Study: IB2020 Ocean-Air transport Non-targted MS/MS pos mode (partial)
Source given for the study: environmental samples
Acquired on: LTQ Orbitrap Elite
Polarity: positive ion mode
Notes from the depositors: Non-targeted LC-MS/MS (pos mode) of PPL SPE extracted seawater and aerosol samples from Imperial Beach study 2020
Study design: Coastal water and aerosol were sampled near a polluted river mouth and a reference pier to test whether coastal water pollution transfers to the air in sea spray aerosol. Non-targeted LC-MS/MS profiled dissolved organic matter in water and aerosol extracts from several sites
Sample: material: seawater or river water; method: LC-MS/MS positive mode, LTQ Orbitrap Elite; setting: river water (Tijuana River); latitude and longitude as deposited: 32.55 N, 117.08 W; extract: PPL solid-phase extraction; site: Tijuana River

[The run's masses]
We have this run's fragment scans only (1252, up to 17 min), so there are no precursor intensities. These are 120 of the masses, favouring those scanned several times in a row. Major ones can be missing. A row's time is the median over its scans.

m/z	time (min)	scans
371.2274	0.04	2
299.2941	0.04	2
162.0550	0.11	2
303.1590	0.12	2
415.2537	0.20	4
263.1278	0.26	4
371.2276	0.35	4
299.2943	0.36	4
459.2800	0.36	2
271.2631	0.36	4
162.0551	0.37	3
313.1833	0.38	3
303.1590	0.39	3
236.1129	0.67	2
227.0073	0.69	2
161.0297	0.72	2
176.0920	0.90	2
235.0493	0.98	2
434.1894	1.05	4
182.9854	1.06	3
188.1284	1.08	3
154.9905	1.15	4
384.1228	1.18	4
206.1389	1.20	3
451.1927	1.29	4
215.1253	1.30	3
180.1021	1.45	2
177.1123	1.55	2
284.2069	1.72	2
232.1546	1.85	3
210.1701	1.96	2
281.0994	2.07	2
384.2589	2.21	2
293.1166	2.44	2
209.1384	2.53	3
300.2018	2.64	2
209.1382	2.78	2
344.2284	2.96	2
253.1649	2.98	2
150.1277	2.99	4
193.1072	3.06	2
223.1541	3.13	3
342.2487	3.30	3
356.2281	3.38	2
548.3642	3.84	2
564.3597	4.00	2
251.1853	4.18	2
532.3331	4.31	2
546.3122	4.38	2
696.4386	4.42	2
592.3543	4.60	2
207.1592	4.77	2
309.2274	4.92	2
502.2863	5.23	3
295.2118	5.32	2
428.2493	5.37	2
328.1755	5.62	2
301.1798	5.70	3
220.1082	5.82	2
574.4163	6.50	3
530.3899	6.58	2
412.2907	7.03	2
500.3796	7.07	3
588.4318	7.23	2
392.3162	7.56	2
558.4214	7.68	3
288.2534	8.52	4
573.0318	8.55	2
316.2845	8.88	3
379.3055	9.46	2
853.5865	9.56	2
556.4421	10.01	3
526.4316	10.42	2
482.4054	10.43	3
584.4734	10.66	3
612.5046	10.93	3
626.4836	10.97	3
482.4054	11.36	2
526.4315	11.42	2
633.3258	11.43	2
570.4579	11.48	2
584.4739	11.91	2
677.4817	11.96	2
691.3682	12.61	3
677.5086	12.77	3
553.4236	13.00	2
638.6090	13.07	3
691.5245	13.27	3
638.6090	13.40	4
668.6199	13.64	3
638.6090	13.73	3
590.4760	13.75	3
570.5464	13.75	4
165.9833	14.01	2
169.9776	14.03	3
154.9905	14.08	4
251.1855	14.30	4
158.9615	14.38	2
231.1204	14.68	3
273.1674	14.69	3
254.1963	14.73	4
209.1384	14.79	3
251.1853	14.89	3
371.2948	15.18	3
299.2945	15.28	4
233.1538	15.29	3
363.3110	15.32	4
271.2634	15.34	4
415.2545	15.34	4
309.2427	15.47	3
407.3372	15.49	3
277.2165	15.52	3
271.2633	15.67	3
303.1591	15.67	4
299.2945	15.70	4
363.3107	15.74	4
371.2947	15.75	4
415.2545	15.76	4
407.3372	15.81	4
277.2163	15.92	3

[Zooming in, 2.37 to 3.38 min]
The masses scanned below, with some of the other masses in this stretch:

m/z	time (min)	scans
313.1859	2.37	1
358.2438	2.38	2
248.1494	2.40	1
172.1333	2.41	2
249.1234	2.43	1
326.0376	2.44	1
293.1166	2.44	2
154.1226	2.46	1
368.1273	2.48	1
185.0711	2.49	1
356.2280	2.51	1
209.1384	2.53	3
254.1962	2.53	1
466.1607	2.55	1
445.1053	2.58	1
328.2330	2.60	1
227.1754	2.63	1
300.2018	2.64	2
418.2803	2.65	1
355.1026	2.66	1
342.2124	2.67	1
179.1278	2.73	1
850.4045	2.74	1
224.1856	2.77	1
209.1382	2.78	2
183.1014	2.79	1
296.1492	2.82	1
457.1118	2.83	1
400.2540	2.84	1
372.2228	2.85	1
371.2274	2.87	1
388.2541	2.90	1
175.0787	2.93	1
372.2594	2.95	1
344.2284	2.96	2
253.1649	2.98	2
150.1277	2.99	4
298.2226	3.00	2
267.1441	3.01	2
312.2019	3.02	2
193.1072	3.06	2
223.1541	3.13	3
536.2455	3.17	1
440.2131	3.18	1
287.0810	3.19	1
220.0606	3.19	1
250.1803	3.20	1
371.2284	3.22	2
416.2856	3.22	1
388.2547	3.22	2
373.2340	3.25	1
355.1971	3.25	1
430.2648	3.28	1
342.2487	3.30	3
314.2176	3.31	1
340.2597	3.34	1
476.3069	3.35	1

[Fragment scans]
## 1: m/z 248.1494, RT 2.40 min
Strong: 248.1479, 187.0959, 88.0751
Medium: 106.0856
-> Likely formula C11H21NO5 ([M+H]+, ion C11H22NO5+).
Candidates for C11H21NO5 [M+H]+, with the chance of each:
  7-[bis(2-hydroxyethyl)amino]-7-oxoheptanoic acid, O=C(O)CCCCCC(=O)N(CCO)CCO, p=0.08
  O=C(O)CCCCCC(=O)OCCNCCO (in silico), p=0.06
  none of these, p=0.86
Annotated peaks:
  248.1479 C11H22NO5+ (precursor)
  187.0959 C9H15O4+ loss of C2H7NO
  106.0856 C4H12NO2+ loss of C7H10O3
  88.0751 C4H10NO+ loss of C7H12O4

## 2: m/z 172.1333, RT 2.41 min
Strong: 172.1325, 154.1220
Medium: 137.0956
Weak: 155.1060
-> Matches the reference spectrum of gabapentin. Formula C9H17NO2, ion [M+H]+, structure NCC1(CC(=O)O)CCCCC1. Belongs to Carboxylic acids and derivatives.
Annotated peaks:
  172.1325 C9H18NO2+ (precursor)
  155.1060 C9H15O2+ loss of NH3
  154.1220 C9H16NO+ loss of H2O
  137.0956 C9H13O+ loss of H2O + NH3

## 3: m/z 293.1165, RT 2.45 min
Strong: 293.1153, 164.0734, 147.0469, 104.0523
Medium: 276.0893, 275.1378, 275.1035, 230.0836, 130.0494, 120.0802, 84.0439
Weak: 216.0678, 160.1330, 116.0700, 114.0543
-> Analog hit: gamma-Glutamylmethionine | CSCCC(NC(=O)CCC(N)C(=O)O)C(=O)O | [M+H]+ | delta +14.0157 | +CH2. (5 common, 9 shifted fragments) Formula C11H20N2O5S, [M+H]+. Reads as one more CH2 (methylated form or homolog). The link is tentative.
Annotated peaks:
  293.1153 C11H21N2O5S+ (precursor)
  276.0893 C11H18NO5S+ loss of NH3
  230.0836 C10H16NO3S+ loss of CH5NO2
  216.0678 C9H14NO3S+ loss of C2H7NO2
  164.0734 C6H14NO2S+ loss of C5H7NO3
  147.0469 C6H11O2S+ loss of C5H10N2O3
  130.0494 C5H8NO3+ loss of C6H13NO2S
  116.0700 C5H10NO2+ loss of C6H11NO3S
  104.0523 C4H10NS+ loss of C7H11NO5
  84.0439 C4H6NO+

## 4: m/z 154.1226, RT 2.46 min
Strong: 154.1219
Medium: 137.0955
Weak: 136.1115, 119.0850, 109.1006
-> Elutes with scan 2, and together they fit one molecule, C9H17NO2, as [M+H]+ there and [M+H-H2O]+ here. So this ion is probably C9H16NO+.
Annotated peaks:
  154.1219 C9H16NO+ (precursor)
  137.0955 C9H13O+ loss of NH3
  136.1115 C9H14N+ loss of H2O
  119.0850 C9H11+ loss of H2O + NH3
  109.1006 C8H13+ loss of CH3NO

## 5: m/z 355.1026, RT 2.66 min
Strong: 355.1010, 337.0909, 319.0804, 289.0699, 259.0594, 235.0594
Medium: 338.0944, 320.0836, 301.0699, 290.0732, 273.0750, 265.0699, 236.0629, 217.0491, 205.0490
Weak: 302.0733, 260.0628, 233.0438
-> Tentatively Biflorin, Cc1cc(=O)c2c(O)c(C3OC(CO)C(O)C(O)C3O)c(O)cc2o1 or a related isomer (C16H18O9, [M+H]+).
Candidates for C16H18O9 [M+H]+, with the chance of each:
  Biflorin, Cc1cc(=O)c2c(O)c(C3OC(CO)C(O)C(O)C3O)c(O)cc2o1, p=0.37
  Isobiflorin, Cc1cc(=O)c2c(O)cc(O)c(C3OC(CO)C(O)C(O)C3O)c2o1, p=0.21
  none of these, p=0.42
Annotated peaks:
  355.1010 C16H19O9+ (precursor)
  337.0909 C16H17O8+ loss of H2O
  319.0804 C16H15O7+ loss of 2 H2O
  301.0699 C16H13O6+ loss of 3 H2O
  289.0699 C15H13O6+
  273.0750 C15H13O5+
  265.0699 C13H13O6+ loss of C3H6O3
  259.0594 C14H11O5+
  235.0594 C12H11O5+ loss of C4H8O4
  233.0438 C12H9O5+ loss of C4H10O4
  217.0491 C12H9O4+ loss of C4H10O5
  205.0490 C11H9O4+ loss of C5H10O5

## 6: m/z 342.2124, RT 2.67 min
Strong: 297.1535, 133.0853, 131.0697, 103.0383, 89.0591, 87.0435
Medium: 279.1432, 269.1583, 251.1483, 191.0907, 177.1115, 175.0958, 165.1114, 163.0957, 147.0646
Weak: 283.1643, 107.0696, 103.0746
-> Tentatively CCOC(=O)COCCOCCOCCOCCOCCO or a related isomer (C14H28O8, [M+NH4]+).
Candidates for C14H28O8 [M+NH4]+, with the chance of each:
  CCOC(=O)COCCOCCOCCOCCOCCO, p=0.42
  none of these, p=0.58
Annotated peaks:
  297.1535 C12H25O8+ loss of C2H7N
  279.1432 C12H23O7+
  269.1583 C11H25O7+ loss of C3H7NO
  251.1483 C11H23O6+ loss of C3H9NO2
  177.1115 C8H17O4+ loss of C6H15NO4
  175.0958 C8H15O4+
  165.1114 C7H17O4+ loss of C7H15NO4
  163.0957 C7H15O4+ loss of C7H17NO4
  147.0646 C6H11O4+
  131.0697 C6H11O3+
  107.0696 C4H11O3+
  103.0746 C5H11O2+
  103.0383 C4H7O3+
  89.0591 C4H9O2+
  87.0435 C4H7O2+

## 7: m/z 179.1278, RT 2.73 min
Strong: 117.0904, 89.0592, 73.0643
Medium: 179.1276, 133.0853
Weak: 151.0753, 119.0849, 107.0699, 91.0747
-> Likely formula C8H18O4 ([M+H]+, ion C8H19O4+). Class: Organooxygen compounds.
Candidates for C8H18O4 [M+H]+, with the chance of each:
  2-[2-(2-Ethoxyethoxy)ethoxy]ethanol, CCOCCOCCOCCO, p=0.28
  none of these, p=0.72
Annotated peaks:
  179.1276 C8H19O4+ (precursor)
  117.0904 C6H13O2+ loss of C2H6O2
  107.0699 C4H11O3+ loss of C4H8O
  91.0747 C4H11O2+ loss of C4H8O2
  89.0592 C4H9O2+ loss of C4H10O2
  73.0643 C4H9O+ loss of C4H10O3

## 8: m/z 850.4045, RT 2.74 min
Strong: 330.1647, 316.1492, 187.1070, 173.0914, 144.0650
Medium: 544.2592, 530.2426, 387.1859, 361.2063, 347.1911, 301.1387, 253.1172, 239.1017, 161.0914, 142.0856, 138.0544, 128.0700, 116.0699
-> Likely formula C35H59N7O17 ([M+H]+, ion C35H60N7O17+).
Annotated peaks:
  387.1859 C16H27N4O7+
  361.2063 C15H29N4O6+
  347.1911 C14H27N4O6+
  253.1172 C12H17N2O4+
  239.1017 C11H15N2O4+
  187.1070 C8H15N2O3+
  173.0914 C7H13N2O3+
  161.0914 C6H13N2O3+
  144.0650 C6H10NO3+
  142.0856 C7H12NO2+
  138.0544 C7H8NO2+
  128.0700 C6H10NO2+
  116.0699 C5H10NO2+

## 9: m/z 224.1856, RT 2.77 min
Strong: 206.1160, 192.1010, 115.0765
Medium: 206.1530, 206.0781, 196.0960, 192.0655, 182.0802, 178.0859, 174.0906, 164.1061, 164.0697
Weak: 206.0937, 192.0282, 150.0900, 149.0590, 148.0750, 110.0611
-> Ion formula probably C10H26NO4+. The call may need more than this one scan.

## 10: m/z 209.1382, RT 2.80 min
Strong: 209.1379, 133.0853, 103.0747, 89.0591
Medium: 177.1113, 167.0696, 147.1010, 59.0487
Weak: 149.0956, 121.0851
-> Likely COCCOCCOCCOCCO (C9H20O5, [M+H]+).
Candidates for C9H20O5 [M+H]+, with the chance of each:
  COCCOCCOCCOCCO, p=0.80
  none of these, p=0.20
Annotated peaks:
  209.1379 C9H21O5+ (precursor)
  177.1113 C8H17O4+ loss of CH4O
  147.1010 C7H15O3+ (piece *CCOCCOCCOC)
  121.0851 C5H13O3+ loss of C4H8O2
  103.0747 C5H11O2+ (piece *CCOCCOC)
  89.0591 C4H9O2+ loss of C5H12O3
  59.0487 C3H7O+ loss of C6H14O4

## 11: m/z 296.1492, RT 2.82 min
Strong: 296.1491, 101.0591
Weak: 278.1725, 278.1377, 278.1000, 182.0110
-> Ion formula probably C15H22NO5+.
Annotated peaks:
  296.1491 C15H22NO5+ (precursor)
  278.1377 C15H20NO4+ loss of H2O
  101.0591 C5H9O2+ loss of C10H13NO3

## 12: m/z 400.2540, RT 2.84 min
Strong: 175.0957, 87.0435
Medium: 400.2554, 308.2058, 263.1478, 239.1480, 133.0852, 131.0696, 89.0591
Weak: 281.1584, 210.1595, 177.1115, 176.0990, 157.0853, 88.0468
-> Likely formula C17H34O9 ([M+NH4]+, ion C17H38NO9+).
Annotated peaks:
  400.2554 C17H38NO9+ (precursor)
  308.2058 C14H30NO6+ loss of C3H8O3
  281.1584 C12H25O7+ loss of C5H13NO2
  239.1480 C10H23O6+ loss of C7H15NO3
  177.1115 C8H17O4+
  175.0957 C8H15O4+
  157.0853 C8H13O3+
  131.0696 C6H11O3+
  89.0591 C4H9O2+
  87.0435 C4H7O2+

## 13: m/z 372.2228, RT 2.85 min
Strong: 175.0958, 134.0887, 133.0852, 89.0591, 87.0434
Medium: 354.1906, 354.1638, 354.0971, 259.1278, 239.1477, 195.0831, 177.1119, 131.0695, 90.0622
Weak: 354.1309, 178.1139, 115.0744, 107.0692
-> Likely formula C15H30O9 ([M+NH4]+, ion C15H34NO9+).
Candidates for C15H30O9 [M+NH4]+, with the chance of each:
  O=C(O)CCOCCOCCOCCOCCOCCOCCO, p=0.29
  none of these, p=0.71
Annotated peaks:
  239.1477 C10H23O6+ loss of C5H11NO3
  177.1119 C8H17O4+ loss of C7H17NO5
  175.0958 C8H15O4+
  131.0695 C6H11O3+
  115.0744 C6H11O2+
  107.0692 C4H11O3+
  89.0591 C4H9O2+
  87.0434 C4H7O2+

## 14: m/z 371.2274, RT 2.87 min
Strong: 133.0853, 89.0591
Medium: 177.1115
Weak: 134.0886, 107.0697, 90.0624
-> Octaethylene glycol, OCCOCCOCCOCCOCCOCCOCCOCCO or a close isomer (C16H34O9, [M+H]+). Class: Organooxygen compounds.
Candidates for C16H34O9 [M+H]+, with the chance of each:
  Octaethylene glycol, OCCOCCOCCOCCOCCOCCOCCOCCO, p=0.46
  none of these, p=0.54
Annotated peaks:
  177.1115 C8H17O4+ loss of C8H18O5
  107.0697 C4H11O3+
  89.0591 C4H9O2+

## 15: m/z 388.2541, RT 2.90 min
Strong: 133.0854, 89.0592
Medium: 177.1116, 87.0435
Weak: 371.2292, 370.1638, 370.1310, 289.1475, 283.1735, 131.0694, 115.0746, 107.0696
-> Comes out with scan 14, and the two masses fit one molecule, C16H34O9, as [M+H]+ there and [M+NH4]+ here. Likely Octaethylene glycol, OCCOCCOCCOCCOCCOCCOCCOCCO (C16H34O9, [M+NH4]+). Class: Organooxygen compounds.
Candidates for C16H34O9 [M+NH4]+, with the chance of each:
  Octaethylene glycol, OCCOCCOCCOCCOCCOCCOCCOCCO, p=0.89
  none of these, p=0.11
Annotated peaks:
  283.1735 C12H27O7+ (piece *OCCOCCOCCOCCOCCOCCO)
  177.1116 C8H17O4+ (piece *CCOCCOCCOCCO)
  131.0694 C6H11O3+
  115.0746 C6H11O2+
  107.0696 C4H11O3+ (piece *OCCOCCO)
  89.0592 C4H9O2+ (piece *CCOCCO)
  87.0435 C4H7O2+

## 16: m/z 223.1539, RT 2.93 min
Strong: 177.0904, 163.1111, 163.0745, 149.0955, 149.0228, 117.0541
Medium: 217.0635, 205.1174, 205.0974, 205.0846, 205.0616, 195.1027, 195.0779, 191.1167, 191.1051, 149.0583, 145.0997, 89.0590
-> Low-mass fragments fit 89.0590 C4H9O2+. Possible markers: 89.0590 (polyethylene glycol unit). No confident formula. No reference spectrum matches.

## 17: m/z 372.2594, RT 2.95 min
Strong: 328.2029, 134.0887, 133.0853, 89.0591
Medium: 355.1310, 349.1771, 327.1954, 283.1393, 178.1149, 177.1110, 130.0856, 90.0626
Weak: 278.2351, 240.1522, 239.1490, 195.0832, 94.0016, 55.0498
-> Tentatively CCOCCOCCOCCOCCOCCOCCOCCO (C16H34O8, [M+NH4]+). Some main peaks are unassigned, so the spectrum may be mixed.

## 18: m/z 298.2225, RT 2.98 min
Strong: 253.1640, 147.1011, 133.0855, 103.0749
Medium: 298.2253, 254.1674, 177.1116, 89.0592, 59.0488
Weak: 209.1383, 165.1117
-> Ion formula probably C13H32NO6+.
Annotated peaks:
  253.1640 C11H25O6+ loss of C2H7N
  209.1383 C9H21O5+ loss of C4H11NO
  165.1117 C7H17O4+ loss of C6H15NO2
  147.1011 C7H15O3+
  103.0749 C5H11O2+
  89.0592 C4H9O2+
  59.0488 C3H7O+

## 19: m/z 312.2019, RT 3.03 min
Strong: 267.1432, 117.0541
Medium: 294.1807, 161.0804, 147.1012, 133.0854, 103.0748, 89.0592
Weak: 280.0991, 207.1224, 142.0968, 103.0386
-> Likely formula C13H26O7 ([M+NH4]+, ion C13H30NO7+).
Candidates for C13H26O7 [M+NH4]+, with the chance of each:
  CCOCCOCCOCCOCCOCC(=O)OC, p=0.08
  CCOC(=O)CCOCCOCCOCCOCCO, p=0.07
  none of these, p=0.85
Annotated peaks:
  267.1432 C11H23O7+ loss of C2H7N
  207.1224 C9H19O5+ loss of C4H11NO2
  161.0804 C7H13O4+
  147.1012 C7H15O3+ loss of C6H15NO4
  117.0541 C5H9O3+
  103.0748 C5H11O2+
  103.0386 C4H7O3+
  89.0592 C4H9O2+

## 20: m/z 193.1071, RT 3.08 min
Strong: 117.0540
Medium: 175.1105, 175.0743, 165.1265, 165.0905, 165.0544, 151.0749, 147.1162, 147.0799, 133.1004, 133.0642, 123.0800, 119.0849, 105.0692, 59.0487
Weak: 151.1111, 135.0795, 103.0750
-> The ion is C8H17O5+. A better scan would help confirm this.

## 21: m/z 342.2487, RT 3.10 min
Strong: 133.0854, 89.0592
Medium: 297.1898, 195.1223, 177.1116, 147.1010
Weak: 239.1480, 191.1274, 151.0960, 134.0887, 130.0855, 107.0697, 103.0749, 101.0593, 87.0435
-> Likely formula C15H32O7 ([M+NH4]+, ion C15H36NO7+).
Annotated peaks:
  297.1898 C13H29O7+ loss of C2H7N
  239.1480 C10H23O6+ loss of C5H13NO
  195.1223 C8H19O5+ loss of C7H17NO2
  177.1116 C8H17O4+
  151.0960 C6H15O4+ loss of C9H21NO3
  147.1010 C7H15O3+
  107.0697 C4H11O3+
  103.0749 C5H11O2+
  101.0593 C5H9O2+
  89.0592 C4H9O2+
  87.0435 C4H7O2+

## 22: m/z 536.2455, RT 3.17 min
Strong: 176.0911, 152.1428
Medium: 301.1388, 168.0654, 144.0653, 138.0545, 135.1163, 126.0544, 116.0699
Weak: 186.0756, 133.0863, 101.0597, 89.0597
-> Low-mass fragments fit 152.1428 C10H18N+, 144.0653 C6H10NO3+, 138.0545 C7H8NO2+, 135.1163 C10H15+, 126.0544 C6H8NO2+, 116.0699 C5H10NO2+. No confident formula. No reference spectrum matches.

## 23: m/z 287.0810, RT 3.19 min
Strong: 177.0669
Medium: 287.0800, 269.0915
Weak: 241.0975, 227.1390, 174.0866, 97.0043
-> Ion formula probably C9H21O6P2+. A better scan would help confirm this.
Candidates for C9H20O6P2 [M+H]+, with the chance of each:
  CCC1(COP(C)(=O)OC)COP(C)(=O)OC1, p=0.24
  COP1(=O)OC(C)(P(=O)(OC)OC)CC1(C)C, p=0.07
  CCC1(COP(C)(=O)CO)COP(C)(=O)OC1, p=0.04
  none of these, p=0.65
Annotated peaks:
  287.0800 C9H21O6P2+ (precursor)
  177.0669 C7H14O3P+ loss of C2H7O3P
  97.0043 CH6O3P+ loss of C8H15O3P

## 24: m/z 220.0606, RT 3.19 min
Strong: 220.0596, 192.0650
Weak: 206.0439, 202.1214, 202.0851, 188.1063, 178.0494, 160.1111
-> Likely formula C11H9NO4 ([M+H]+, ion C11H10NO4+).
Candidates for C11H9NO4 [M+H]+, with the chance of each:
  4-hydroxy-8-methoxyquinoline-2-carboxylic acid, COc1cccc2c(O)cc(C(=O)O)nc12, p=0.42
  COc1cc(C(=O)O)nc2c(O)cccc12, p=0.04
  7-Methoxy-4-oxo-1,4-dihydroquinoline-2-carboxylic acid, COc1ccc2c(=O)cc(C(=O)O)[nH]c2c1, p=0.04
  6-Methoxykynurenic acid, COc1ccc2[nH]c(C(=O)O)cc(=O)c2c1, p=0.03
  none of these, p=0.47
Annotated peaks:
  220.0596 C11H10NO4+ (precursor)
  206.0439 C10H8NO4+ loss of CH2
  192.0650 C10H10NO3+ loss of CO
  178.0494 C9H8NO3+ loss of C2H2O

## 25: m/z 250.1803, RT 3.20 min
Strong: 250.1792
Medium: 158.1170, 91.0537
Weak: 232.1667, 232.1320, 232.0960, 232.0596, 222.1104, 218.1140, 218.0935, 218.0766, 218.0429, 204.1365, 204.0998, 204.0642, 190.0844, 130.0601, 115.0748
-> The ion is C15H24NO2+.
Candidates, with the chance of each:
  C[N+](C)(CCCCCC(=O)O)Cc1ccccc1 as [M]+ (in silico), p=0.09
  8-(benzylamino)octanoic acid, O=C(O)CCCCCCCNCc1ccccc1 as [M+H]+, p=0.03
  none of these, p=0.88
Annotated peaks:
  250.1792 C15H24NO2+ (precursor)
  204.1365 C13H18NO+ loss of C2H6O
  158.1170 C8H16NO2+ loss of C7H8
  115.0748 C6H11O2+ loss of C9H13N
  91.0537 C7H7+ loss of C8H17NO2

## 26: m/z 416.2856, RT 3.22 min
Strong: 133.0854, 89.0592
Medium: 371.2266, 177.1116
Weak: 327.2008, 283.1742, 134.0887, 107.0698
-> Likely formula C18H38O9 ([M+NH4]+, ion C18H42NO9+). Class: Organooxygen compounds.
Candidates for C18H38O9 [M+NH4]+, with the chance of each:
  3,6,9,12,15,18,21,24-octaoxahexacosan-1-ol, CCOCCOCCOCCOCCOCCOCCOCCOCCO, p=0.41
  none of these, p=0.59
Annotated peaks:
  371.2266 C16H35O9+ loss of C2H7N
  327.2008 C14H31O8+ loss of C4H11NO
  283.1742 C12H27O7+ loss of C6H15NO2
  177.1116 C8H17O4+
  107.0698 C4H11O3+
  89.0592 C4H9O2+

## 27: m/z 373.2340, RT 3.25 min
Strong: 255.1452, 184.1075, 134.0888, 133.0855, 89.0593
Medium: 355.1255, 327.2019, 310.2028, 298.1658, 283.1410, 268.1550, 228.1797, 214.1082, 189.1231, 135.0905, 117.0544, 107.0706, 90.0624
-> Low-mass fragments fit 135.0905 C8H11N2+, 117.0544 C5H9O3+, 89.0593 C4H9O2+. Possible markers: 89.0593 (polyethylene glycol unit). No confident formula. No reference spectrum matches.

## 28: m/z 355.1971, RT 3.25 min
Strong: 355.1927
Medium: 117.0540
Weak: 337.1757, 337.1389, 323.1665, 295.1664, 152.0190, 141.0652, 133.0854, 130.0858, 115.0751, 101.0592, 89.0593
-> Low-mass fragments fit 141.0652 C6H9N2O2+, 130.0858 C6H12NO2+, 117.0540 C5H9O3+, 115.0751 C6H11O2+, 101.0592 C5H9O2+, 89.0593 C4H9O2+. Possible markers: 89.0593 (polyethylene glycol unit). No confident formula. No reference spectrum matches.

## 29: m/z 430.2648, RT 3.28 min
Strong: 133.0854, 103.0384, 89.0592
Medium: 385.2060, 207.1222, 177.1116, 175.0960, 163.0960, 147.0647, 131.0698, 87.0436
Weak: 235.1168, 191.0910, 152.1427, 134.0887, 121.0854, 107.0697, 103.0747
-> Tentatively CCOC(=O)COCCOCCOCCOCCOCCOCCOCCO (C18H36O10, [M+NH4]+).
Candidates for C18H36O10 [M+NH4]+, with the chance of each:
  CCOC(=O)COCCOCCOCCOCCOCCOCCOCCO, p=0.68
  COC(=O)CCOCCOCCOCCOCCOCCOCCOCCO, p=0.05
  none of these, p=0.27
Annotated peaks:
  385.2060 C16H33O10+ loss of C2H7N
  235.1168 C10H19O6+
  207.1222 C9H19O5+
  191.0910 C8H15O5+
  177.1116 C8H17O4+
  175.0960 C8H15O4+
  163.0960 C7H15O4+
  152.1427 C10H18N+
  147.0647 C6H11O4+
  131.0698 C6H11O3+
  121.0854 C5H13O3+
  107.0697 C4H11O3+
  103.0747 C5H11O2+
  103.0384 C4H7O3+
  89.0592 C4H9O2+
  87.0436 C4H7O2+

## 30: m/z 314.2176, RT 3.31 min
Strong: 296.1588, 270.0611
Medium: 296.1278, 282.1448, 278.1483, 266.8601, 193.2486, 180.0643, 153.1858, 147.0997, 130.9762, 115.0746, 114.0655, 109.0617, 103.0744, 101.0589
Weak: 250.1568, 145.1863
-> Ion formula probably C13H32NO7+. A better scan would help confirm this.

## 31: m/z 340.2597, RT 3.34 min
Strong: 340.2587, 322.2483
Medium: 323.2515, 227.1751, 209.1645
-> Likely O=C1CCCCCNC(=O)CCCCCNC(=O)CCCCCN1 (C18H33N3O3, [M+H]+). Class: Lactams.
Candidates for C18H33N3O3 [M+H]+, with the chance of each:
  O=C1CCCCCNC(=O)CCCCCNC(=O)CCCCCN1, p=0.75
  none of these, p=0.25
Annotated peaks:
  340.2587 C18H34N3O3+ (precursor)
  322.2483 C18H32N3O2+ loss of H2O
  227.1751 C12H23N2O2+ loss of C6H11NO
  209.1645 C12H21N2O+ loss of C6H13NO2

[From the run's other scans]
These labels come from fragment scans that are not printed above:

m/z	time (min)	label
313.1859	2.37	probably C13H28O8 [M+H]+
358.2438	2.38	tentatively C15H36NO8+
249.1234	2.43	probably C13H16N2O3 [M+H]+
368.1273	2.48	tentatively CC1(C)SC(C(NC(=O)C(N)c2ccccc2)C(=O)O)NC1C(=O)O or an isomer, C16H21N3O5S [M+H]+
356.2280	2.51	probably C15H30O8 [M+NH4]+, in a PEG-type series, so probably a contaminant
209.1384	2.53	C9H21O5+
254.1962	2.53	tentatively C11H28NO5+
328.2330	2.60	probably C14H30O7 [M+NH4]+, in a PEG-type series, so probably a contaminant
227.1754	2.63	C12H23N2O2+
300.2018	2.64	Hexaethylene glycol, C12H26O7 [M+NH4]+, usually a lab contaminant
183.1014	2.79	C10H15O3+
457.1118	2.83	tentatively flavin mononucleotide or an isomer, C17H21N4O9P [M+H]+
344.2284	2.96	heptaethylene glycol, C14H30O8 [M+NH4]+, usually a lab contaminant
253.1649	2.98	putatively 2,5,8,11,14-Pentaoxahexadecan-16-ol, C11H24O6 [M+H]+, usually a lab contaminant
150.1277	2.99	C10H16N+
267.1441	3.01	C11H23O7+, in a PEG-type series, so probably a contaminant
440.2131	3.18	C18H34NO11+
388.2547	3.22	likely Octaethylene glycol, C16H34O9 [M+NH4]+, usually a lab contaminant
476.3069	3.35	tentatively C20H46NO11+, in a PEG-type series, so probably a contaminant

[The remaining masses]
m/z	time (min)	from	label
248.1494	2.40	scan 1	probably C11H21NO5 [M+H]+
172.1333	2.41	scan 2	putatively gabapentin, C9H17NO2 [M+H]+
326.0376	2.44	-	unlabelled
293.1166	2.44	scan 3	probably C11H20N2O5S [M+H]+
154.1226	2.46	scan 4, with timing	probably [M+H-H2O]+ of the molecule that gives 172.1333 (putatively gabapentin)
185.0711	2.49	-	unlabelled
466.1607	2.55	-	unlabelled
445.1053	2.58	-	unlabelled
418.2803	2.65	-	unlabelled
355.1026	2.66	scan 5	tentatively Biflorin or an isomer, C16H18O9 [M+H]+
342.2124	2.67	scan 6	tentatively CCOC(=O)COCCOCCOCCOCCOCCO or an isomer, C14H28O8 [M+NH4]+, usually a lab contaminant
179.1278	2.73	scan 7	probably C8H18O4 [M+H]+
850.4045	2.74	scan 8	probably C35H59N7O17 [M+H]+
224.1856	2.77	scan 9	tentatively C10H26NO4+
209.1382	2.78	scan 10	likely COCCOCCOCCOCCO, C9H20O5 [M+H]+, usually a lab contaminant
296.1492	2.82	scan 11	tentatively C15H22NO5+
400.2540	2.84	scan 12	probably C17H34O9 [M+NH4]+, in a PEG-type series, so probably a contaminant
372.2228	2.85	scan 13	probably C15H30O9 [M+NH4]+, in a PEG-type series, so probably a contaminant
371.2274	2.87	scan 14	Octaethylene glycol or an isomer, C16H34O9 [M+H]+, usually a lab contaminant
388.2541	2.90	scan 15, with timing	probably [M+NH4]+ of the molecule that gives 371.2274 (Octaethylene glycol or an isomer), usually a lab contaminant
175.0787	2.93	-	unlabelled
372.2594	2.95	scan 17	tentatively CCOCCOCCOCCOCCOCCOCCOCCO, C16H34O8 [M+NH4]+ (the spectrum may be mixed), usually a lab contaminant
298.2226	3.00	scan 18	tentatively C13H32NO6+
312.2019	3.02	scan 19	probably C13H26O7 [M+NH4]+, in a PEG-type series, so probably a contaminant
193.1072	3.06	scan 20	probably C8H17O5+
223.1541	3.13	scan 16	unlabelled
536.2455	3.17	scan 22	unlabelled
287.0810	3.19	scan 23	tentatively C9H21O6P2+
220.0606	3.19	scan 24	probably C11H9NO4 [M+H]+
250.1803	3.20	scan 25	C15H24NO2+
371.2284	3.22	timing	probably [M+H]+ of the molecule that gives 388.2547 (likely Octaethylene glycol), usually a lab contaminant
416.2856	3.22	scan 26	probably C18H38O9 [M+NH4]+, in a PEG-type series, so probably a contaminant
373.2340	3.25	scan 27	unlabelled
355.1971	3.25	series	probably an ethoxylated polymer, in a series with steps of C2H4O
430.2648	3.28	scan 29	tentatively CCOC(=O)COCCOCCOCCOCCOCCOCCOCCO, C18H36O10 [M+NH4]+, usually a lab contaminant
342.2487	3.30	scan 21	probably C15H32O7 [M+NH4]+
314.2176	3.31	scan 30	tentatively C13H32NO7+
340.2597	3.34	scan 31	likely O=C1CCCCCNC(=O)CCCCCNC(=O)CCCCCN1, C18H33N3O3 [M+H]+, usually a lab contaminant

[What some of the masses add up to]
- At 2.41 min, 2 masses probably come from one molecule, putatively gabapentin (C9H17NO2): 172.1333 [M+H]+ and 154.1226 [M+H-H2O]+.
- At 2.87 min, 2 masses probably come from one molecule, Octaethylene glycol or an isomer (C16H34O9), usually a lab contaminant: 371.2274 [M+H]+ and 388.2541 [M+NH4]+.
- At 3.22 min, 2 masses probably come from one molecule, likely Octaethylene glycol (C16H34O9), usually a lab contaminant: 388.2547 [M+NH4]+ and 371.2284 [M+H]+.